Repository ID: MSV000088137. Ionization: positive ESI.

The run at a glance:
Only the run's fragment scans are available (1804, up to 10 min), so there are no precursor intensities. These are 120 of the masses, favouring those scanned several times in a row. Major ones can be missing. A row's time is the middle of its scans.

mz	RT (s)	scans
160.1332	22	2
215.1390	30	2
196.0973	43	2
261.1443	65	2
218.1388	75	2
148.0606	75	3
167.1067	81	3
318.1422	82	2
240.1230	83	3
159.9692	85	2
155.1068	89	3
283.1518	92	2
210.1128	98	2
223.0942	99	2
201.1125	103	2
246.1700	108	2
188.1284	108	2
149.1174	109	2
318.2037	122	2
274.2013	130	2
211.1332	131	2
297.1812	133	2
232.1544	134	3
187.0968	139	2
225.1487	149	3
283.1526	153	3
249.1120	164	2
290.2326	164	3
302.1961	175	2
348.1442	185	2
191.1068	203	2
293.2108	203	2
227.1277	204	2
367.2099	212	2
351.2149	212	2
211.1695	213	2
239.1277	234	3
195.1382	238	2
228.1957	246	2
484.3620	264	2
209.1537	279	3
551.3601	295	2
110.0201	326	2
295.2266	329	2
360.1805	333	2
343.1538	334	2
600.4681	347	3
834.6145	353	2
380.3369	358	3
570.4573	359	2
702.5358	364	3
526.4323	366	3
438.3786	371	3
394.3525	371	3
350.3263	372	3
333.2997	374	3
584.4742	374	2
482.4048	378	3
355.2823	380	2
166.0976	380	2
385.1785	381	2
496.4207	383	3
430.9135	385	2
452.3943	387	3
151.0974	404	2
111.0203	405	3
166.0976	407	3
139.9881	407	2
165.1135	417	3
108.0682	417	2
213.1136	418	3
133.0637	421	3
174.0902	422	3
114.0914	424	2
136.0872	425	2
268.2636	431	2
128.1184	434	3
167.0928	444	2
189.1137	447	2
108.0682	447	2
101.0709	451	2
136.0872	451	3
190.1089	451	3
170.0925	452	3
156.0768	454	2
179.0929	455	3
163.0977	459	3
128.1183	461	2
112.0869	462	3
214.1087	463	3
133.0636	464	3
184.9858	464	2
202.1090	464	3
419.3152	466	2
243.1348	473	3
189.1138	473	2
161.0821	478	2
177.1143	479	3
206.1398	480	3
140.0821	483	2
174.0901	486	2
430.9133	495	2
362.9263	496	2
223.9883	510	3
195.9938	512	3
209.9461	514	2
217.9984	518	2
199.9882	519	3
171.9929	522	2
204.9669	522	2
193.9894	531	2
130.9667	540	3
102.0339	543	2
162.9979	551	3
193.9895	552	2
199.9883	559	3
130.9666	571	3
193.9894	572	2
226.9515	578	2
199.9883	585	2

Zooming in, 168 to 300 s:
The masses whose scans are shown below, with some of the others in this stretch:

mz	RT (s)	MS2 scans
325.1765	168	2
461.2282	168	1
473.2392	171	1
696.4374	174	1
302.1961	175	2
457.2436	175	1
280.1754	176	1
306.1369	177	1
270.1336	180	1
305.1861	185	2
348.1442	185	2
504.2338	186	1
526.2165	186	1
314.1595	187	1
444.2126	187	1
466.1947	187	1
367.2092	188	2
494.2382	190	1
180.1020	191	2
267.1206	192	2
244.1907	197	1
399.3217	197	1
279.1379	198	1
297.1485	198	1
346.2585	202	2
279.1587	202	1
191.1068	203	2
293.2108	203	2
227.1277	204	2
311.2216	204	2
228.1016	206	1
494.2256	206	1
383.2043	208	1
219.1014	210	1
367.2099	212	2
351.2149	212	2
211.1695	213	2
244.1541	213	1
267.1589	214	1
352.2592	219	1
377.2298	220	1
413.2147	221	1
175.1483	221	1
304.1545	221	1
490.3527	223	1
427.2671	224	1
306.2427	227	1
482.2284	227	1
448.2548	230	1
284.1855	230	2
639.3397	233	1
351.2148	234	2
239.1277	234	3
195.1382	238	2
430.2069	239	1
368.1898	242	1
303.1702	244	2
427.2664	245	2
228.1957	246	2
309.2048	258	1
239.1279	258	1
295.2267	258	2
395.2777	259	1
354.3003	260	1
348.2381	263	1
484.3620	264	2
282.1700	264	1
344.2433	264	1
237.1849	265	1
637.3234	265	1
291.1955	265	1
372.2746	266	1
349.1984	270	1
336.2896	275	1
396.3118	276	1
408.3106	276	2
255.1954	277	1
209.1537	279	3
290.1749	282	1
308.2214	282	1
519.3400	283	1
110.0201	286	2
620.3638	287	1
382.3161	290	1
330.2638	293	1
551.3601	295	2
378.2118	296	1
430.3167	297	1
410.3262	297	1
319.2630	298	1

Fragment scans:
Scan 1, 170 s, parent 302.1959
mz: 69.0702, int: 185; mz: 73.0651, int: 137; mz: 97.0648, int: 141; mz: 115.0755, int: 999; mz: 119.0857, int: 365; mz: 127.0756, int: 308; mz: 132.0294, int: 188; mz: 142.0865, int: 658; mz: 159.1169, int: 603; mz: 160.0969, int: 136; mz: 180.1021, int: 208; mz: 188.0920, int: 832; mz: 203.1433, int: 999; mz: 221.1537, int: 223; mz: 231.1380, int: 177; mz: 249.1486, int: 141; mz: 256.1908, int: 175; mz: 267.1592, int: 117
The ion is C15H28NO5+. Confidence 0.99.
Fragment ions: 267.1592 C15H23O4+ loss of H2O + NH3; 256.1908 C14H26NO3+ loss of CH2O2; 249.1486 C15H21O3+ loss of 2 H2O + NH3; 231.1380 C15H19O2+; 221.1537 C14H21O2+; 203.1433 C14H19O+; 188.0920 C8H14NO4+ loss of C7H14O; 160.0969 C7H14NO3+ loss of C8H14O2; 159.1169 C12H15+; 142.0865 C7H12NO2+ loss of C8H16O3; 132.0294 C4H6NO4+ loss of C11H22O; 127.0756 C7H11O2+ loss of C8H17NO3; 119.0857 C9H11+; 115.0755 C6H11O2+ loss of C9H17NO3; 97.0648 C6H9O+; 73.0651 C4H9O+; 69.0702 C5H9+

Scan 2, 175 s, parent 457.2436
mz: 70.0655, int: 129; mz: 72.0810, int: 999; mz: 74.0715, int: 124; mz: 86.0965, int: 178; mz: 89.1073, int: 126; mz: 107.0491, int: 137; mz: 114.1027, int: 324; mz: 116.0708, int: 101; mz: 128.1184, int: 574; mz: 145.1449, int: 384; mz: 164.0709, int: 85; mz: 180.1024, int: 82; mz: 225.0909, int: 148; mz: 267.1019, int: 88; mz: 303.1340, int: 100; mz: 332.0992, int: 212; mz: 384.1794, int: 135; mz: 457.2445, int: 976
Low-mass fragments fit 145.1449 C6H17N4+, 128.1184 C6H14N3+, 116.0708 C5H10NO2+, 114.1027 C5H12N3+, 107.0491 C7H7O+, 89.1073 C4H13N2+, 86.0965 C5H12N+, 74.0715 C2H8N3+, 72.0810 C4H10N+, 70.0655 C4H8N+. Candidate ion formulas, none certain: C24H33N4O5+, score 0.42. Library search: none.

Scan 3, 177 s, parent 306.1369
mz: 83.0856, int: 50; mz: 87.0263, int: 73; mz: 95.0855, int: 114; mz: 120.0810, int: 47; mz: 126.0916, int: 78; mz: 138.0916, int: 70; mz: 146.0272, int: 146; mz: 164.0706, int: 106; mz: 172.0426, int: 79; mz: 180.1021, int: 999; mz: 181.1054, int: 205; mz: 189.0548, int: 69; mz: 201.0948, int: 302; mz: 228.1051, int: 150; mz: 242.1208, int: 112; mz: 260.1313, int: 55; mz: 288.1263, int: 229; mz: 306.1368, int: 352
C13H24NO5S+; most likely C13H23NO5S as [M+H]+. No structure assigned. Confidence 0.91.
Fragment ions: 306.1368 precursor; 288.1263 C13H22NO4S+ loss of H2O; 260.1313 C12H22NO3S+ loss of CH2O2; 242.1208 C12H20NO2S+ loss of CH2O2 + H2O; 228.1051 C11H18NO2S+ loss of C2H6O3; 201.0948 C10H17O2S+ loss of C3H7NO3; 180.1021 C10H14NO2+; 172.0426 C7H10NO2S+ loss of C6H14O3; 164.0706 C9H10NO2+; 146.0272 C5H8NO2S+ loss of C8H16O3; 138.0916 C8H12NO+ loss of C5H12O4S; 126.0916 C7H12NO+ loss of C6H12O4S; 120.0810 C8H10N+; 95.0855 C7H11+; 87.0263 C4H7S+; 83.0856 C6H11+

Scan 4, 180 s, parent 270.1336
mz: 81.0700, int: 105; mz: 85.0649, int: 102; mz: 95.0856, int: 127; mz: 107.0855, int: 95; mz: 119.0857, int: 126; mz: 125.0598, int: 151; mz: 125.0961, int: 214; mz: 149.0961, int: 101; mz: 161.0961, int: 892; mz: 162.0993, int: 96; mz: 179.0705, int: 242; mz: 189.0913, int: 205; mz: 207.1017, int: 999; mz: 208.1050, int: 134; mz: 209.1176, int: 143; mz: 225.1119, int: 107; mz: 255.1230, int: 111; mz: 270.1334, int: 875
C13H20NO5+; most likely C13H16O5 as [M+NH4]+. No structure assigned. Confidence 0.80.
Fragment ions: 270.1334 precursor; 225.1119 C12H17O4+ loss of CH3NO; 209.1176 C12H17O3+ loss of CH3NO2; 207.1017 C12H15O3+ loss of CH5NO2; 189.0913 C12H13O2+; 179.0705 C10H11O3+ loss of C3H9NO2; 161.0961 C11H13O+ loss of C2H7NO4; 149.0961 C10H13O+ loss of C3H7NO4; 125.0961 C8H13O+ loss of C5H7NO4; 125.0598 C7H9O2+ loss of C6H11NO3; 119.0857 C9H11+ loss of C4H9NO5; 107.0855 C8H11+ loss of C5H9NO5; 95.0856 C7H11+ loss of C6H9NO5; 85.0649 C5H9O+ loss of C8H11NO4; 81.0700 C6H9+ loss of C7H11NO5

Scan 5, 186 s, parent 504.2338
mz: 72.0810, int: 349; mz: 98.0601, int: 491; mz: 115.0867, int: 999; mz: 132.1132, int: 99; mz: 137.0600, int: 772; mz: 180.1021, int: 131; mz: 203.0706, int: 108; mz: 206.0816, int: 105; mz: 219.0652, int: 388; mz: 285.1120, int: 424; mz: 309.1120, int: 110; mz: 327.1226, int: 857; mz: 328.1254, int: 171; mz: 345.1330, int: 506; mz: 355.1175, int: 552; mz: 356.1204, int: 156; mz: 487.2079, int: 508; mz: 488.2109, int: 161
Tentative composition C25H34N3O8+. Confidence 0.85.
Fragment ions: 487.2079 C25H31N2O8+ loss of NH3; 355.1175 C20H19O6+ loss of C5H15N3O2; 345.1330 C19H21O6+ loss of C6H13N3O2; 327.1226 C19H19O5+ loss of C6H15N3O3; 309.1120 C19H17O4+ loss of C6H17N3O4; 285.1120 C17H17O4+; 219.0652 C12H11O4+; 206.0816 C11H12NO3+; 203.0706 C12H11O3+; 180.1021 C10H14NO2+; 137.0600 C8H9O2+; 132.1132 C5H14N3O+; 115.0867 C5H11N2O+; 98.0601 C5H8NO+; 72.0810 C4H10N+

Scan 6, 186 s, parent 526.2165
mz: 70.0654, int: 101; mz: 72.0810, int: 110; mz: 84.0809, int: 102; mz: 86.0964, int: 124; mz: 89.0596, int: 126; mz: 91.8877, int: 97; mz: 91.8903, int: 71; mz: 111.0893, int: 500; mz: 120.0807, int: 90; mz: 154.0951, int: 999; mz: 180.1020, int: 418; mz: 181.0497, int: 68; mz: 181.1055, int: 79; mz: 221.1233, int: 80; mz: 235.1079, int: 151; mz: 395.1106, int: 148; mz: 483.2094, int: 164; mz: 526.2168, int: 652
Tentative composition C25H33N3NaO8+. Another ion of the same compound would help confirm this. Confidence 0.84.
Fragment ions: 526.2168 precursor; 483.2094 C24H32N2NaO7+ loss of HNCO; 395.1106 C20H20NaO7+ loss of C5H13N3O; 235.1079 C12H15N2O3+; 181.0497 C9H9O4+; 180.1020 C10H14NO2+; 154.0951 C5H13N3NaO+; 120.0807 C8H10N+; 111.0893 C4H12N2Na+; 89.0596 C4H9O2+; 86.0964 C5H12N+; 84.0809 C5H10N+; 72.0810 C4H10N+; 70.0654 C4H8N+

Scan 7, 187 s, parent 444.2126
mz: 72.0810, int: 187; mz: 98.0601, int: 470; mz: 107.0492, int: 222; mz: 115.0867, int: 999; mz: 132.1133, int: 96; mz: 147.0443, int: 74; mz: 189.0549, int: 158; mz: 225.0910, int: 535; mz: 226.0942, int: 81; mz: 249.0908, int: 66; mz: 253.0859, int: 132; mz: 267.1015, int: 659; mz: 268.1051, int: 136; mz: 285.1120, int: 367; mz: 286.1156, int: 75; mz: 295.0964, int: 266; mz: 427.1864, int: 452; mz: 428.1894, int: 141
Tentative composition C23H30N3O6+. Confidence 0.84.
Fragment ions: 427.1864 C23H27N2O6+ loss of NH3; 295.0964 C18H15O4+ loss of C5H15N3O2; 285.1120 C17H17O4+ loss of C6H13N3O2; 267.1015 C17H15O3+ loss of C6H15N3O3; 253.0859 C16H13O3+ loss of C7H17N3O3; 249.0908 C17H13O2+ loss of C6H17N3O4; 225.0910 C15H13O2+; 189.0549 C11H9O3+; 147.0443 C9H7O2+; 132.1133 C5H14N3O+; 115.0867 C5H11N2O+; 107.0492 C7H7O+; 98.0601 C5H8NO+; 72.0810 C4H10N+

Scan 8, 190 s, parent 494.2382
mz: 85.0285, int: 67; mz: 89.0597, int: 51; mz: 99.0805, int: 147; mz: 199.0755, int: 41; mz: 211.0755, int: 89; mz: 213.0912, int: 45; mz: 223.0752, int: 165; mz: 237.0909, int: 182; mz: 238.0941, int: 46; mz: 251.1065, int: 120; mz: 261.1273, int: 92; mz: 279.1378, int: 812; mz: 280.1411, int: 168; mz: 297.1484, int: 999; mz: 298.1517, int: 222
C25H36NO9+; most likely C25H32O9 as [M+NH4]+. No structure assigned. Confidence 0.99.
Fragment ions: 297.1484 C19H21O3+ loss of C6H15NO6; 261.1273 C19H17O+; 251.1065 C17H15O2+; 237.0909 C16H13O2+; 223.0752 C15H11O2+; 213.0912 C14H13O2+; 211.0755 C14H11O2+; 199.0755 C13H11O2+; 99.0805 C6H11O+; 89.0597 C4H9O2+; 85.0285 C4H5O2+

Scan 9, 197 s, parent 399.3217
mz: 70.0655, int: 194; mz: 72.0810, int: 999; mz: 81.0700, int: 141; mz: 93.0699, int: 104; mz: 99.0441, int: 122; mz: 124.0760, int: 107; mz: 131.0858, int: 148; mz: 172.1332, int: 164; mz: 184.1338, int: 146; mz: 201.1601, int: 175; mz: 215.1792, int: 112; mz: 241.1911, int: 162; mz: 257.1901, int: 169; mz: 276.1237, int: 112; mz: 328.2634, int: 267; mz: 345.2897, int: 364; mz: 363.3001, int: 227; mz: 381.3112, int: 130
C22H43N2O4+; most likely C22H42N2O4 as [M+H]+. No structure assigned. Confidence 0.93.
Fragment ions: 381.3112 C22H41N2O3+ loss of H2O; 363.3001 C22H39N2O2+ loss of 2 H2O; 345.2897 C22H37N2O+ loss of 3 H2O; 328.2634 C22H34NO+; 241.1911 C13H25N2O2+ loss of C9H18O2; 215.1792 C16H23+; 201.1601 C10H21N2O2+ loss of C12H22O2; 184.1338 C10H18NO2+; 172.1332 C9H18NO2+; 131.0858 C10H11+; 124.0760 C7H10NO+; 99.0441 C5H7O2+; 93.0699 C7H9+; 81.0700 C6H9+; 72.0810 C4H10N+; 70.0655 C4H8N+

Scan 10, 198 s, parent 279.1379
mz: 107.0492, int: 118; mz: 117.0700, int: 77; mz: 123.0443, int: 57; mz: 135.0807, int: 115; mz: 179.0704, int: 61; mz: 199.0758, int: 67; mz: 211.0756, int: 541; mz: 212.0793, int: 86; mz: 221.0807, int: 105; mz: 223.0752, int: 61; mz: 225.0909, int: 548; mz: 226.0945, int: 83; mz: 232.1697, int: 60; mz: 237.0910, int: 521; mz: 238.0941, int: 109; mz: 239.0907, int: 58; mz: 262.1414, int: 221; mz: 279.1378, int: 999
The ion is C19H19O2+. Confidence 0.97.
Fragment ions: 279.1378 precursor; 237.0910 C16H13O2+ loss of C3H6; 225.0909 C15H13O2+ loss of C4H6; 223.0752 C15H11O2+ loss of C4H8; 211.0756 C14H11O2+ loss of C5H8; 199.0758 C13H11O2+ loss of C6H8; 135.0807 C9H11O+ loss of C10H8O; 123.0443 C7H7O2+ loss of C12H12; 117.0700 C9H9+ loss of C10H10O2; 107.0492 C7H7O+ loss of C12H12O

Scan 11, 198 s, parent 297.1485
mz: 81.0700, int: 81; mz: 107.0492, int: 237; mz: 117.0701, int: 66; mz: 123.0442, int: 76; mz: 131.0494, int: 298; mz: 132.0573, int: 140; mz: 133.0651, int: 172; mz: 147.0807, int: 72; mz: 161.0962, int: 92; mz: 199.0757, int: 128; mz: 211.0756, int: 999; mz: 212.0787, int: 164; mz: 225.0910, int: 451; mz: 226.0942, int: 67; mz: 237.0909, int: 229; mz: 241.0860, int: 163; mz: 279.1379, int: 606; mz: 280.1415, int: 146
The ion is C19H21O3+. Confidence 1.00.
Fragment ions: 279.1379 C19H19O2+ loss of H2O; 241.0860 C15H13O3+ loss of C4H8; 237.0909 C16H13O2+ loss of C3H8O; 225.0910 C15H13O2+ loss of C4H8O; 211.0756 C14H11O2+ loss of C5H10O; 199.0757 C13H11O2+ loss of C6H10O; 161.0962 C11H13O+ loss of C8H8O2; 147.0807 C10H11O+ loss of C9H10O2; 133.0651 C9H9O+ loss of C10H12O2; 132.0573 C9H8O+•; 131.0494 C9H7O+ loss of C10H14O2; 123.0442 C7H7O2+ loss of C12H14O; 117.0701 C9H9+ loss of C10H12O3; 107.0492 C7H7O+ loss of C12H14O2; 81.0700 C6H9+

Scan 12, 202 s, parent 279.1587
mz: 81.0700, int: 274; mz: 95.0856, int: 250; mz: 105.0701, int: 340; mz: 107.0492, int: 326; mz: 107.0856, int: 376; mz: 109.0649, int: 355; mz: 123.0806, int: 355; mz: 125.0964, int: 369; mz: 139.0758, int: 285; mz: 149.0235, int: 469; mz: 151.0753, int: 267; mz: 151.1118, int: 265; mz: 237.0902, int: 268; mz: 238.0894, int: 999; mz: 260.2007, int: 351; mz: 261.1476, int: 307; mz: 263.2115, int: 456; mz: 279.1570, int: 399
C16H23O4+; most likely C16H22O4 as [M+H]+. No structure assigned. Confidence 0.84.
Fragment ions: 279.1570 precursor; 261.1476 C16H21O3+ loss of H2O; 151.1118 C10H15O+ loss of C6H8O3; 151.0753 C9H11O2+ loss of C7H12O2; 149.0235 C8H5O3+ loss of C8H18O; 139.0758 C8H11O2+ loss of C8H12O2; 125.0964 C8H13O+ loss of C8H10O3; 123.0806 C8H11O+ loss of C8H12O3; 109.0649 C7H9O+ loss of C9H14O3; 107.0856 C8H11+ loss of C8H12O4; 107.0492 C7H7O+ loss of C9H16O3; 105.0701 C8H9+ loss of C8H14O4; 95.0856 C7H11+ loss of C9H12O4; 81.0700 C6H9+ loss of C10H14O4

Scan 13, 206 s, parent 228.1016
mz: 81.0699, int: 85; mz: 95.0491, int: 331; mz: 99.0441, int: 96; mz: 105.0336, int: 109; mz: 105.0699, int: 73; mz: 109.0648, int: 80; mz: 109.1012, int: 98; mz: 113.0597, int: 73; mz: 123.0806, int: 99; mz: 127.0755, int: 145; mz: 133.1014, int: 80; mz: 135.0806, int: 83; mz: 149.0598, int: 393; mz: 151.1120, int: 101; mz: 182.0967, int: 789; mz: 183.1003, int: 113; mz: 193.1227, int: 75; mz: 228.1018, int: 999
The ion is C14H14NO2+. Confidence 0.99.
Fragment ions: 228.1018 precursor; 182.0967 C13H12N+ loss of CH2O2; 149.0598 C9H9O2+ loss of C5H5N; 135.0806 C9H11O+ loss of C5H3NO; 123.0806 C8H11O+ loss of C6H3NO; 113.0597 C6H9O2+ loss of C8H5N; 109.0648 C7H9O+ loss of C7H5NO; 105.0699 C8H9+ loss of C6H5NO2; 105.0336 C7H5O+ loss of C7H9NO; 99.0441 C5H7O2+ loss of C9H7N; 95.0491 C6H7O+ loss of C8H7NO; 81.0699 C6H9+ loss of C8H5NO2

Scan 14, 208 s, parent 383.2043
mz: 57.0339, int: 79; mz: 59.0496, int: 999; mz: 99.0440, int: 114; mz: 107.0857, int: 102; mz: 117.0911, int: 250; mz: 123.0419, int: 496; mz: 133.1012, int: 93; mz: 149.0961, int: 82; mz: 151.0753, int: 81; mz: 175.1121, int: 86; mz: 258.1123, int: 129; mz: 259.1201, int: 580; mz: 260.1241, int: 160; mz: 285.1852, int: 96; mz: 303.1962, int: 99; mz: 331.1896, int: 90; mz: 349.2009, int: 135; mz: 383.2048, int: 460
C18H32NaO7+; most likely C18H32O7 as [M+Na]+. No structure assigned. Another ion of the same compound would help confirm this. Confidence 0.91.
Fragment ions: 383.2048 precursor; 175.1121 C12H15O+; 151.0753 C9H11O2+; 149.0961 C10H13O+; 133.1012 C10H13+; 123.0419 C5H8NaO2+; 117.0911 C6H13O2+; 107.0857 C8H11+; 99.0440 C5H7O2+; 59.0496 C3H7O+; 57.0339 C3H5O+

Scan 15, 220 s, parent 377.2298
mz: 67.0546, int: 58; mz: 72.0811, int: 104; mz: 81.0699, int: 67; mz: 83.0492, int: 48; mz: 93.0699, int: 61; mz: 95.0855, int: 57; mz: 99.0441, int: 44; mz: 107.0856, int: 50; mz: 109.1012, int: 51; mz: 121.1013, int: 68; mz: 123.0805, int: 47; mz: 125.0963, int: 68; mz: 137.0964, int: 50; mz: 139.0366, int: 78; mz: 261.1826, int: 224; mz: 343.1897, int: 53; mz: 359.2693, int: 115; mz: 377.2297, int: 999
C20H34NaO5+; most likely C20H34O5 as [M+Na]+. No structure assigned. Confidence 0.95.
Fragment ions: 377.2297 precursor; 261.1826 C15H26NaO2+ loss of C5H8O3; 139.0366 C5H8NaO3+; 137.0964 C9H13O+; 125.0963 C8H13O+; 123.0805 C8H11O+; 121.1013 C9H13+; 109.1012 C8H13+; 107.0856 C8H11+; 99.0441 C5H7O2+; 95.0855 C7H11+; 93.0699 C7H9+; 83.0492 C5H7O+; 81.0699 C6H9+; 67.0546 C5H7+

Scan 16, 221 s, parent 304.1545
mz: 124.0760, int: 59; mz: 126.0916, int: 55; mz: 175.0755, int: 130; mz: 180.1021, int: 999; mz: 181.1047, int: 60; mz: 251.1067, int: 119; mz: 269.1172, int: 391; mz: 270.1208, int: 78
The ion is C17H22NO4+. Confidence 1.00.
Fragment ions: 269.1172 C17H17O3+ loss of H2O + NH3; 251.1067 C17H15O2+ loss of 2 H2O + NH3; 180.1021 C10H14NO2+ loss of C7H8O2; 175.0755 C11H11O2+ loss of C6H11NO2

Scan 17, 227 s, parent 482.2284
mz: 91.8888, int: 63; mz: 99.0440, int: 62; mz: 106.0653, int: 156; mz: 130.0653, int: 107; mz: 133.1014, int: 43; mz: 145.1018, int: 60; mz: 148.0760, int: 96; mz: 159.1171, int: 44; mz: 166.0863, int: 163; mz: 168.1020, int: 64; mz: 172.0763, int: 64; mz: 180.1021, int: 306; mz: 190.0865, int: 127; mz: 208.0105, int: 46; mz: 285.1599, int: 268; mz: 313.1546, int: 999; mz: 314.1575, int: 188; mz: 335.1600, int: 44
Tentative composition C26H32N3O6+. A better scan would help confirm this. Confidence 0.59.
Fragment ions: 335.1600 C17H23N2O5+ loss of C9H9NO; 313.1546 C18H21N2O3+ loss of C8H11NO3; 285.1599 C17H21N2O2+ loss of C9H11NO4; 190.0865 C11H12NO2+; 180.1021 C10H14NO2+; 172.0763 C11H10NO+; 168.1020 C9H14NO2+; 166.0863 C9H12NO2+; 159.1171 C12H15+; 148.0760 C9H10NO+; 145.1018 C11H13+; 133.1014 C10H13+; 130.0653 C9H8N+; 106.0653 C7H8N+; 99.0440 C5H7O2+

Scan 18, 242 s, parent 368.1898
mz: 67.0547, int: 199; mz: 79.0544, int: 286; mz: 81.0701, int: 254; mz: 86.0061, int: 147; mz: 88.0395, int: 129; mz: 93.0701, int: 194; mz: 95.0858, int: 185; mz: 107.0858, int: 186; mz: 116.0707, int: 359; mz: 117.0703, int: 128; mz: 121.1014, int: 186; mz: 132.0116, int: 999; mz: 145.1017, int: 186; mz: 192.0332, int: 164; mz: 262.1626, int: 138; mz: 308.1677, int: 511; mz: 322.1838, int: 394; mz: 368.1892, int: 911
C19H30NO4S+; most likely C19H29NO4S as [M+H]+. No structure assigned. Confidence 0.89.
Fragment ions: 368.1892 precursor; 322.1838 C18H28NO2S+ loss of CH2O2; 308.1677 C17H26NO2S+ loss of C2H4O2; 262.1626 C16H24NS+ loss of C3H6O4; 192.0332 C6H10NO4S+ loss of C13H20; 145.1017 C11H13+; 132.0116 C4H6NO2S+; 121.1014 C9H13+; 117.0703 C9H9+; 116.0707 C5H10NO2+; 107.0858 C8H11+; 95.0858 C7H11+; 93.0701 C7H9+; 88.0395 C3H6NO2+; 86.0061 C3H4NS+; 81.0701 C6H9+; 79.0544 C6H7+; 67.0547 C5H7+

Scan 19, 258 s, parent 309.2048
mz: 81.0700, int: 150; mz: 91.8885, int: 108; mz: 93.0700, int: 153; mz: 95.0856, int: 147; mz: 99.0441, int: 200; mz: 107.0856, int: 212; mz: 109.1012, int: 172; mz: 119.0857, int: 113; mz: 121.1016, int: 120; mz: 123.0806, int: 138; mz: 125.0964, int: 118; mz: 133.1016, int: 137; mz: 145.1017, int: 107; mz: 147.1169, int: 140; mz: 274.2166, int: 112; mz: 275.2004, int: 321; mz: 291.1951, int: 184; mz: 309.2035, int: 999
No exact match. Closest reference: FA 18:4;O ([M+H]+ 293.2111), shifted by +15.9949 (+O). Likely C18H28O4, observed as [M+H]+. Treat the relationship as a lead only.
Fragment ions: 309.2035 precursor; 291.1951 C18H27O3+ loss of H2O; 147.1169 C11H15+ loss of C7H14O4; 145.1017 C11H13+ loss of C7H16O4; 133.1016 C10H13+ loss of C8H16O4; 125.0964 C8H13O+ loss of C10H16O3; 123.0806 C8H11O+ loss of C10H18O3; 121.1016 C9H13+ loss of C9H16O4; 119.0857 C9H11+ loss of C9H18O4; 109.1012 C8H13+; 107.0856 C8H11+; 99.0441 C5H7O2+; 95.0856 C7H11+; 93.0700 C7H9+; 81.0700 C6H9+

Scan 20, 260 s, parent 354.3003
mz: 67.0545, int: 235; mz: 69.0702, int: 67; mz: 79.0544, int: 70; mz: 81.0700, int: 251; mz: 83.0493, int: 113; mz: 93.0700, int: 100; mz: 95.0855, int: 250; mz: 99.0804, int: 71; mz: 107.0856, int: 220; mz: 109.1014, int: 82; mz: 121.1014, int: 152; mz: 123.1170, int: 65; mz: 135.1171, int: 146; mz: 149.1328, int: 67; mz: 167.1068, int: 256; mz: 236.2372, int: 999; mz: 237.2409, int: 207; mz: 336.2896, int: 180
C21H40NO3+; most likely C21H39NO3 as [M+H]+. No structure assigned. Confidence 0.88.
Fragment ions: 336.2896 C21H38NO2+ loss of H2O; 236.2372 C16H30N+ loss of C5H10O3; 167.1068 C10H15O2+ loss of C11H25NO; 149.1328 C11H17+; 135.1171 C10H15+; 123.1170 C9H15+; 121.1014 C9H13+; 109.1014 C8H13+; 107.0856 C8H11+; 99.0804 C6H11O+; 95.0855 C7H11+; 93.0700 C7H9+; 83.0493 C5H7O+; 81.0700 C6H9+; 79.0544 C6H7+; 69.0702 C5H9+; 67.0545 C5H7+

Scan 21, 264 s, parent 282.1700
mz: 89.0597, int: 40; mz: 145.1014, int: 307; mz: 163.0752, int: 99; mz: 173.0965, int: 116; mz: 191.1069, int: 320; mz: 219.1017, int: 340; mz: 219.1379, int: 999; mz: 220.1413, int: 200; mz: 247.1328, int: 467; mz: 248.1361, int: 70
C15H24NO4+; most likely C15H20O4 as [M+NH4]+. No structure assigned. Confidence 0.96.
Fragment ions: 247.1328 C15H19O3+ loss of H2O + NH3; 219.1379 C14H19O2+ loss of CH5NO2; 219.1017 C13H15O3+; 191.1069 C12H15O2+ loss of C3H9NO2; 173.0965 C12H13O+; 163.0752 C10H11O2+ loss of C5H13NO2; 145.1014 C11H13+ loss of C4H11NO4
Structure candidates for C15H20O4 [M+NH4]+, most likely first: 2-[4-(3-ethoxy-2-methyl-3-oxopropyl)phenyl]propanoic acid, CCOC(=O)C(C)Cc1ccc(C(C)C(=O)O)cc1 23%; not listed 77%

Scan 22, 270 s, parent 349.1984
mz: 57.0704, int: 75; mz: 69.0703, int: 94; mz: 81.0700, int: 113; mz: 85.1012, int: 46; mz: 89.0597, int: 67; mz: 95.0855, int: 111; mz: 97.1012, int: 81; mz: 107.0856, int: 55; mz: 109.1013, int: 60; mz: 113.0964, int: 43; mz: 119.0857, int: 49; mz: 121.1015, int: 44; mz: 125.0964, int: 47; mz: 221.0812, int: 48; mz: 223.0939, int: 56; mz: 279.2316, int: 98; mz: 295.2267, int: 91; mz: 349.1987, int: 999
C18H30NaO5+; most likely C18H30O5 as [M+Na]+. No structure assigned. Confidence 0.91.
Fragment ions: 349.1987 precursor; 223.0939 C10H16NaO4+ loss of C8H14O; 125.0964 C8H13O+; 121.1015 C9H13+; 119.0857 C9H11+; 113.0964 C7H13O+; 109.1013 C8H13+; 107.0856 C8H11+; 97.1012 C7H13+; 95.0855 C7H11+; 85.1012 C6H13+; 81.0700 C6H9+; 69.0703 C5H9+; 57.0704 C4H9+

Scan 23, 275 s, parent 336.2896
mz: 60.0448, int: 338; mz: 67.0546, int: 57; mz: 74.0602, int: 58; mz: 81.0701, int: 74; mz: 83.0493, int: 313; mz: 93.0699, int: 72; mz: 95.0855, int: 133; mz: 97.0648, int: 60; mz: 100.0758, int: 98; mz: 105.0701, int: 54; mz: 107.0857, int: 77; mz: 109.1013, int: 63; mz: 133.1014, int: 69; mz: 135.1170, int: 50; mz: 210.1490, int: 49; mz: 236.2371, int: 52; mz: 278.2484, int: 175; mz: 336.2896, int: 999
The ion is C21H38NO2+. Confidence 0.99.
Fragment ions: 336.2896 precursor; 278.2484 C18H32NO+ loss of C3H6O; 236.2371 C16H30N+ loss of C5H8O2; 210.1490 C12H20NO2+ loss of C9H18; 135.1170 C10H15+; 133.1014 C10H13+; 109.1013 C8H13+; 107.0857 C8H11+; 105.0701 C8H9+; 100.0758 C5H10NO+; 97.0648 C6H9O+; 95.0855 C7H11+; 93.0699 C7H9+; 83.0493 C5H7O+; 81.0701 C6H9+; 74.0602 C3H8NO+; 67.0546 C5H7+; 60.0448 C2H6NO+

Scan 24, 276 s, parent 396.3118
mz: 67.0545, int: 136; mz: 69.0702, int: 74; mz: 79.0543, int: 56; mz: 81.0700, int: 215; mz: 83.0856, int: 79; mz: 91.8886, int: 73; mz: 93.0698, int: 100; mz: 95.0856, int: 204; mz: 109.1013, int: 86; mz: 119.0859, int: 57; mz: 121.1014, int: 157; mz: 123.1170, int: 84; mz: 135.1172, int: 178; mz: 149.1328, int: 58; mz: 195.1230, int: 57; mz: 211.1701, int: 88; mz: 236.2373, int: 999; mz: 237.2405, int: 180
The ion is C23H42NO4+. Confidence 0.94.
Fragment ions: 236.2373 C16H30N+ loss of C7H12O4; 211.1701 C13H23O2+ loss of C10H19NO2; 149.1328 C11H17+; 135.1172 C10H15+; 123.1170 C9H15+; 121.1014 C9H13+; 119.0859 C9H11+; 109.1013 C8H13+; 95.0856 C7H11+; 93.0698 C7H9+; 83.0856 C6H11+; 81.0700 C6H9+; 79.0543 C6H7+; 69.0702 C5H9+; 67.0545 C5H7+

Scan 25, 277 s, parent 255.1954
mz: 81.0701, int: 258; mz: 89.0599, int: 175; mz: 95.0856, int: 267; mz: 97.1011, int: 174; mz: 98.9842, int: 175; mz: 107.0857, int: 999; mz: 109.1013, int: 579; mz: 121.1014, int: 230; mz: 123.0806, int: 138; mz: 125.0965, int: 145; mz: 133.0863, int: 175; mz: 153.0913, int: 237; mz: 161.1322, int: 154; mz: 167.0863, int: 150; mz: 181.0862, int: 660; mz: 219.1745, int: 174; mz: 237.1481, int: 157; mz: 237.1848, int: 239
C15H27O3+; most likely C15H26O3 as [M+H]+. No structure assigned. Confidence 0.95.
Fragment ions: 237.1848 C15H25O2+ loss of H2O; 219.1745 C15H23O+ loss of 2 H2O; 161.1322 C12H17+; 153.0913 C9H13O2+ loss of C6H14O; 125.0965 C8H13O+ loss of C7H14O2; 123.0806 C8H11O+ loss of C7H16O2; 121.1014 C9H13+ loss of C6H14O3; 109.1013 C8H13+ loss of C7H14O3; 107.0857 C8H11+ loss of C7H16O3; 97.1011 C7H13+ loss of C8H14O3; 95.0856 C7H11+ loss of C8H16O3; 81.0701 C6H9+ loss of C9H18O3

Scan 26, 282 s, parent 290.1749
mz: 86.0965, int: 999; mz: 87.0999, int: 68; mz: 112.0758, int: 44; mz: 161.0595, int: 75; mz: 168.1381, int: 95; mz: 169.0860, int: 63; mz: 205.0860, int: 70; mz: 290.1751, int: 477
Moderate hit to Tetrahydropiperine, O=C(CCCCc1ccc2c(c1)OCO2)N1CCCCC1; C17H23NO3 as [M+H]+. The formula is firmer than the structure. Class: Organoheterocyclic compounds > Benzodioxoles.
Fragment ions: 290.1751 precursor; 205.0860 C12H13O3+ loss of C5H11N; 168.1381 C10H18NO+ loss of C7H6O2; 161.0595 C10H9O2+ loss of C7H15NO; 112.0758 C6H10NO+ loss of C11H14O2; 86.0965 C5H12N+

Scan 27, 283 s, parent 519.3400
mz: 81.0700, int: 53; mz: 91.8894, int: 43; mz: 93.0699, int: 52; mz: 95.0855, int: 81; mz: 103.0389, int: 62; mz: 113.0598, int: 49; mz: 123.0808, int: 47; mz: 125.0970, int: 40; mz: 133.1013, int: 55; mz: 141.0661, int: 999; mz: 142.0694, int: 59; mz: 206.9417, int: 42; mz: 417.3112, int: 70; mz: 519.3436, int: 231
Low-mass fragments fit 141.0661 C6H9N2O2+, 133.1013 C10H13+, 103.0389 C4H7O3+, 95.0855 C7H11+, 93.0699 C7H9+, 81.0700 C6H9+. No formula scored well. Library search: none.

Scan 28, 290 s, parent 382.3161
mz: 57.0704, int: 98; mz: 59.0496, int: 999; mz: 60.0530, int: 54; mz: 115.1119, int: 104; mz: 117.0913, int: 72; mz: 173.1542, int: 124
C19H44NO6+; most likely C19H40O6 as [M+NH4]+. No structure assigned. Confidence 0.96. Likely class: Organooxygen compounds.
Fragment ions: 173.1542 C10H21O2+; 117.0913 C6H13O2+; 115.1119 C7H15O+; 59.0496 C3H7O+; 57.0704 C4H9+
Structure candidates for C19H40O6 [M+NH4]+, most likely first: 5,8,11,14-tetramethyl-4,7,10,13,16-pentaoxaicosan-2-ol, CCCCOCC(C)OCC(C)OCC(C)OCC(C)OCC(C)O 21%; CCCCOC(C)COC(C)COC(C)COC(C)COC(C)CO 10%; CC(C)COC(C)COC(C)COC(C)COC(C)COC(C)CO 6%; not listed 63%

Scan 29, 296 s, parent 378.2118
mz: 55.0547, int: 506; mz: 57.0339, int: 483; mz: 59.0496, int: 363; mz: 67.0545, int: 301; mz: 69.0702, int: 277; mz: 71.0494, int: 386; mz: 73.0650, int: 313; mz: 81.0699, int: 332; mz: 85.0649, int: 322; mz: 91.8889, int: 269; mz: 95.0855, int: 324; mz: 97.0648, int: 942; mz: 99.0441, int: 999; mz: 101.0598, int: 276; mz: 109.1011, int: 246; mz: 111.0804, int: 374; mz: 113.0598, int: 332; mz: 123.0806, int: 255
The ion is C17H32NO8+. Confidence 0.91.
Fragment ions: 123.0806 C8H11O+; 113.0598 C6H9O2+; 111.0804 C7H11O+; 109.1011 C8H13+; 101.0598 C5H9O2+; 99.0441 C5H7O2+; 97.0648 C6H9O+; 95.0855 C7H11+; 85.0649 C5H9O+; 81.0699 C6H9+; 73.0650 C4H9O+; 71.0494 C4H7O+; 69.0702 C5H9+; 67.0545 C5H7+; 59.0496 C3H7O+; 57.0339 C3H5O+; 55.0547 C4H7+
Structure candidates for C17H28O8 [M+NH4]+, most likely first: C(OCC(COCC1CO1)(COCC1CO1)COCC1CO1)C1CO1 11%; not listed 89%

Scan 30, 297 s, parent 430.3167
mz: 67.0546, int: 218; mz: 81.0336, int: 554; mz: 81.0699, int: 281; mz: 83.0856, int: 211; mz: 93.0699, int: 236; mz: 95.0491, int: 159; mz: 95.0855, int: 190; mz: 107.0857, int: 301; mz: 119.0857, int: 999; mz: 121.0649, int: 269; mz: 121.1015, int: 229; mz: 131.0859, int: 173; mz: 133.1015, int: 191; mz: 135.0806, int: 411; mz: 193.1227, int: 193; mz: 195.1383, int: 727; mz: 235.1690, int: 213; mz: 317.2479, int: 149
Tentative composition C23H44NO6+. Confidence 0.63.
Fragment ions: 317.2479 C21H33O2+; 235.1690 C15H23O2+; 195.1383 C12H19O2+; 193.1227 C12H17O2+; 135.0806 C9H11O+; 133.1015 C10H13+; 131.0859 C10H11+; 121.1015 C9H13+; 121.0649 C8H9O+; 119.0857 C9H11+; 107.0857 C8H11+; 95.0855 C7H11+; 95.0491 C6H7O+; 93.0699 C7H9+; 83.0856 C6H11+; 81.0699 C6H9+; 81.0336 C5H5O+; 67.0546 C5H7+

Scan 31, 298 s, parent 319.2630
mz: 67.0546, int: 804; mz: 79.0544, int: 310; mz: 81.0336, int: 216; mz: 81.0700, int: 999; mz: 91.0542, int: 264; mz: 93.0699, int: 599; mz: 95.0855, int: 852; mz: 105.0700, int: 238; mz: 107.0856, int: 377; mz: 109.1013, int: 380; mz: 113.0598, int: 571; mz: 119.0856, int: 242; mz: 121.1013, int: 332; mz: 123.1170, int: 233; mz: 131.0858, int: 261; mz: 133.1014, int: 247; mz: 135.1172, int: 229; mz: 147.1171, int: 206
The ion is C21H35O2+. Confidence 1.00.
Fragment ions: 147.1171 C11H15+ loss of C10H20O2; 135.1172 C10H15+ loss of C11H20O2; 133.1014 C10H13+ loss of C11H22O2; 131.0858 C10H11+ loss of C11H24O2; 123.1170 C9H15+ loss of C12H20O2; 121.1013 C9H13+ loss of C12H22O2; 119.0856 C9H11+; 113.0598 C6H9O2+; 109.1013 C8H13+; 107.0856 C8H11+; 105.0700 C8H9+; 95.0855 C7H11+; 93.0699 C7H9+; 91.0542 C7H7+; 81.0700 C6H9+; 81.0336 C5H5O+; 79.0544 C6H7+; 67.0546 C5H7+

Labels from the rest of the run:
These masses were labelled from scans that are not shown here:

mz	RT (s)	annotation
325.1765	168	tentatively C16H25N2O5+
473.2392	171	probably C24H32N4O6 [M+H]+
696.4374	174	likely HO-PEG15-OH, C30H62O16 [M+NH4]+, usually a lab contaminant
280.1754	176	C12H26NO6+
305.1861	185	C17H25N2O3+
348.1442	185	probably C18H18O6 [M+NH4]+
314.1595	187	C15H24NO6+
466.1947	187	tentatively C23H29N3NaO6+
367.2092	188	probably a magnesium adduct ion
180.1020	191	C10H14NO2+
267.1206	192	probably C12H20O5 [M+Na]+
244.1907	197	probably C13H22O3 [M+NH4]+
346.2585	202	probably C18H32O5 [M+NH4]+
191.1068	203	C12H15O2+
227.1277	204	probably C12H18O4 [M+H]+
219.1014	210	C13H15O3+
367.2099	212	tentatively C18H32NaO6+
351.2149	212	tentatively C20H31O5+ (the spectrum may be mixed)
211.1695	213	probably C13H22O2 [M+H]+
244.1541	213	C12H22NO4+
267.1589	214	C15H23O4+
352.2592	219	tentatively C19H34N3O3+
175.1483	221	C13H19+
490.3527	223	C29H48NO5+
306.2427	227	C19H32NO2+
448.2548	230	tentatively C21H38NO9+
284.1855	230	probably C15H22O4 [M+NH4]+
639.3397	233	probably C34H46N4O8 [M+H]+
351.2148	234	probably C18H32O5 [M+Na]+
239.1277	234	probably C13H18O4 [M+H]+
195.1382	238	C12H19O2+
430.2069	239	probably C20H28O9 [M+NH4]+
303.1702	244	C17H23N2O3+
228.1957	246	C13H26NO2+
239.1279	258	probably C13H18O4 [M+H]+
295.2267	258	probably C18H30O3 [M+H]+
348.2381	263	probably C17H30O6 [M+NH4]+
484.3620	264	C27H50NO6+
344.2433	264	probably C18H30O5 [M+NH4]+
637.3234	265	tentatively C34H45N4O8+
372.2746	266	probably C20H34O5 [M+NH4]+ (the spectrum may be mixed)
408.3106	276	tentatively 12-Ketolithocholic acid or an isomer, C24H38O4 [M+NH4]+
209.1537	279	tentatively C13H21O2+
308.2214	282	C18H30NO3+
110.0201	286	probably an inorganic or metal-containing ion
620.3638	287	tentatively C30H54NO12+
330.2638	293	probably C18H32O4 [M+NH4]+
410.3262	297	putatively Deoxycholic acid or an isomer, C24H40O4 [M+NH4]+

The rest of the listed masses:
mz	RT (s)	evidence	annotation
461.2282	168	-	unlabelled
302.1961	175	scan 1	C15H28NO5+
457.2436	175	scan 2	unlabelled
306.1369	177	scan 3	probably C13H23NO5S [M+H]+
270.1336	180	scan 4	probably C13H16O5 [M+NH4]+
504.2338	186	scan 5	tentatively C25H34N3O8+
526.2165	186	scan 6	tentatively C25H33N3NaO8+
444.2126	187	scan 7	tentatively C23H30N3O6+
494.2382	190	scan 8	probably C25H32O9 [M+NH4]+
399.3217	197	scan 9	probably C22H42N2O4 [M+H]+
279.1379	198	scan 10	C19H19O2+
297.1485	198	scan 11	C19H21O3+
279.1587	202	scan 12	probably C16H22O4 [M+H]+
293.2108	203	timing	probably [M+H-2H2O]+ of the molecule that gives 346.2585 (C18H32O5)
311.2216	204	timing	probably [M+H-H2O]+ of the molecule that gives 346.2585 (C18H32O5)
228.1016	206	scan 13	C14H14NO2+
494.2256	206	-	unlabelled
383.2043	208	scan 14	probably C18H32O7 [M+Na]+
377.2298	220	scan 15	probably C20H34O5 [M+Na]+
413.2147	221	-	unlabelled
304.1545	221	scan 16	C17H22NO4+
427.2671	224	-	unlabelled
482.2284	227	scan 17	tentatively C26H32N3O6+
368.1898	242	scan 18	probably C19H29NO4S [M+H]+
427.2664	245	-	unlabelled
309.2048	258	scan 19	probably C18H28O4 [M+H]+
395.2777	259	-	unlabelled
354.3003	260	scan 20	probably C21H39NO3 [M+H]+
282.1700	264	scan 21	probably C15H20O4 [M+NH4]+
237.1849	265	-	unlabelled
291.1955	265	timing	probably [M+H-2H2O]+ of the molecule that gives 344.2433 (C18H30O5)
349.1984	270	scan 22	probably C18H30O5 [M+Na]+
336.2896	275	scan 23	C21H38NO2+
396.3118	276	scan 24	C23H42NO4+
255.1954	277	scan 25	probably C15H26O3 [M+H]+
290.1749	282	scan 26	tentatively Tetrahydropiperine or an isomer, C17H23NO3 [M+H]+
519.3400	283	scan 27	unlabelled
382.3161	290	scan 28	probably C19H40O6 [M+NH4]+
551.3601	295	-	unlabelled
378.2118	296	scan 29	C17H32NO8+
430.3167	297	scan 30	tentatively C23H44NO6+
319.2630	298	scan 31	C21H35O2+

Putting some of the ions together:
- At 202 s, 3 masses probably come from one molecule, C18H32O5: 346.2585 [M+NH4]+, 311.2216 [M+H-H2O]+ and 293.2108 [M+H-2H2O]+.
- At 264 s, 2 masses probably come from one molecule, C18H30O5: 344.2433 [M+NH4]+ and 291.1955 [M+H-2H2O]+.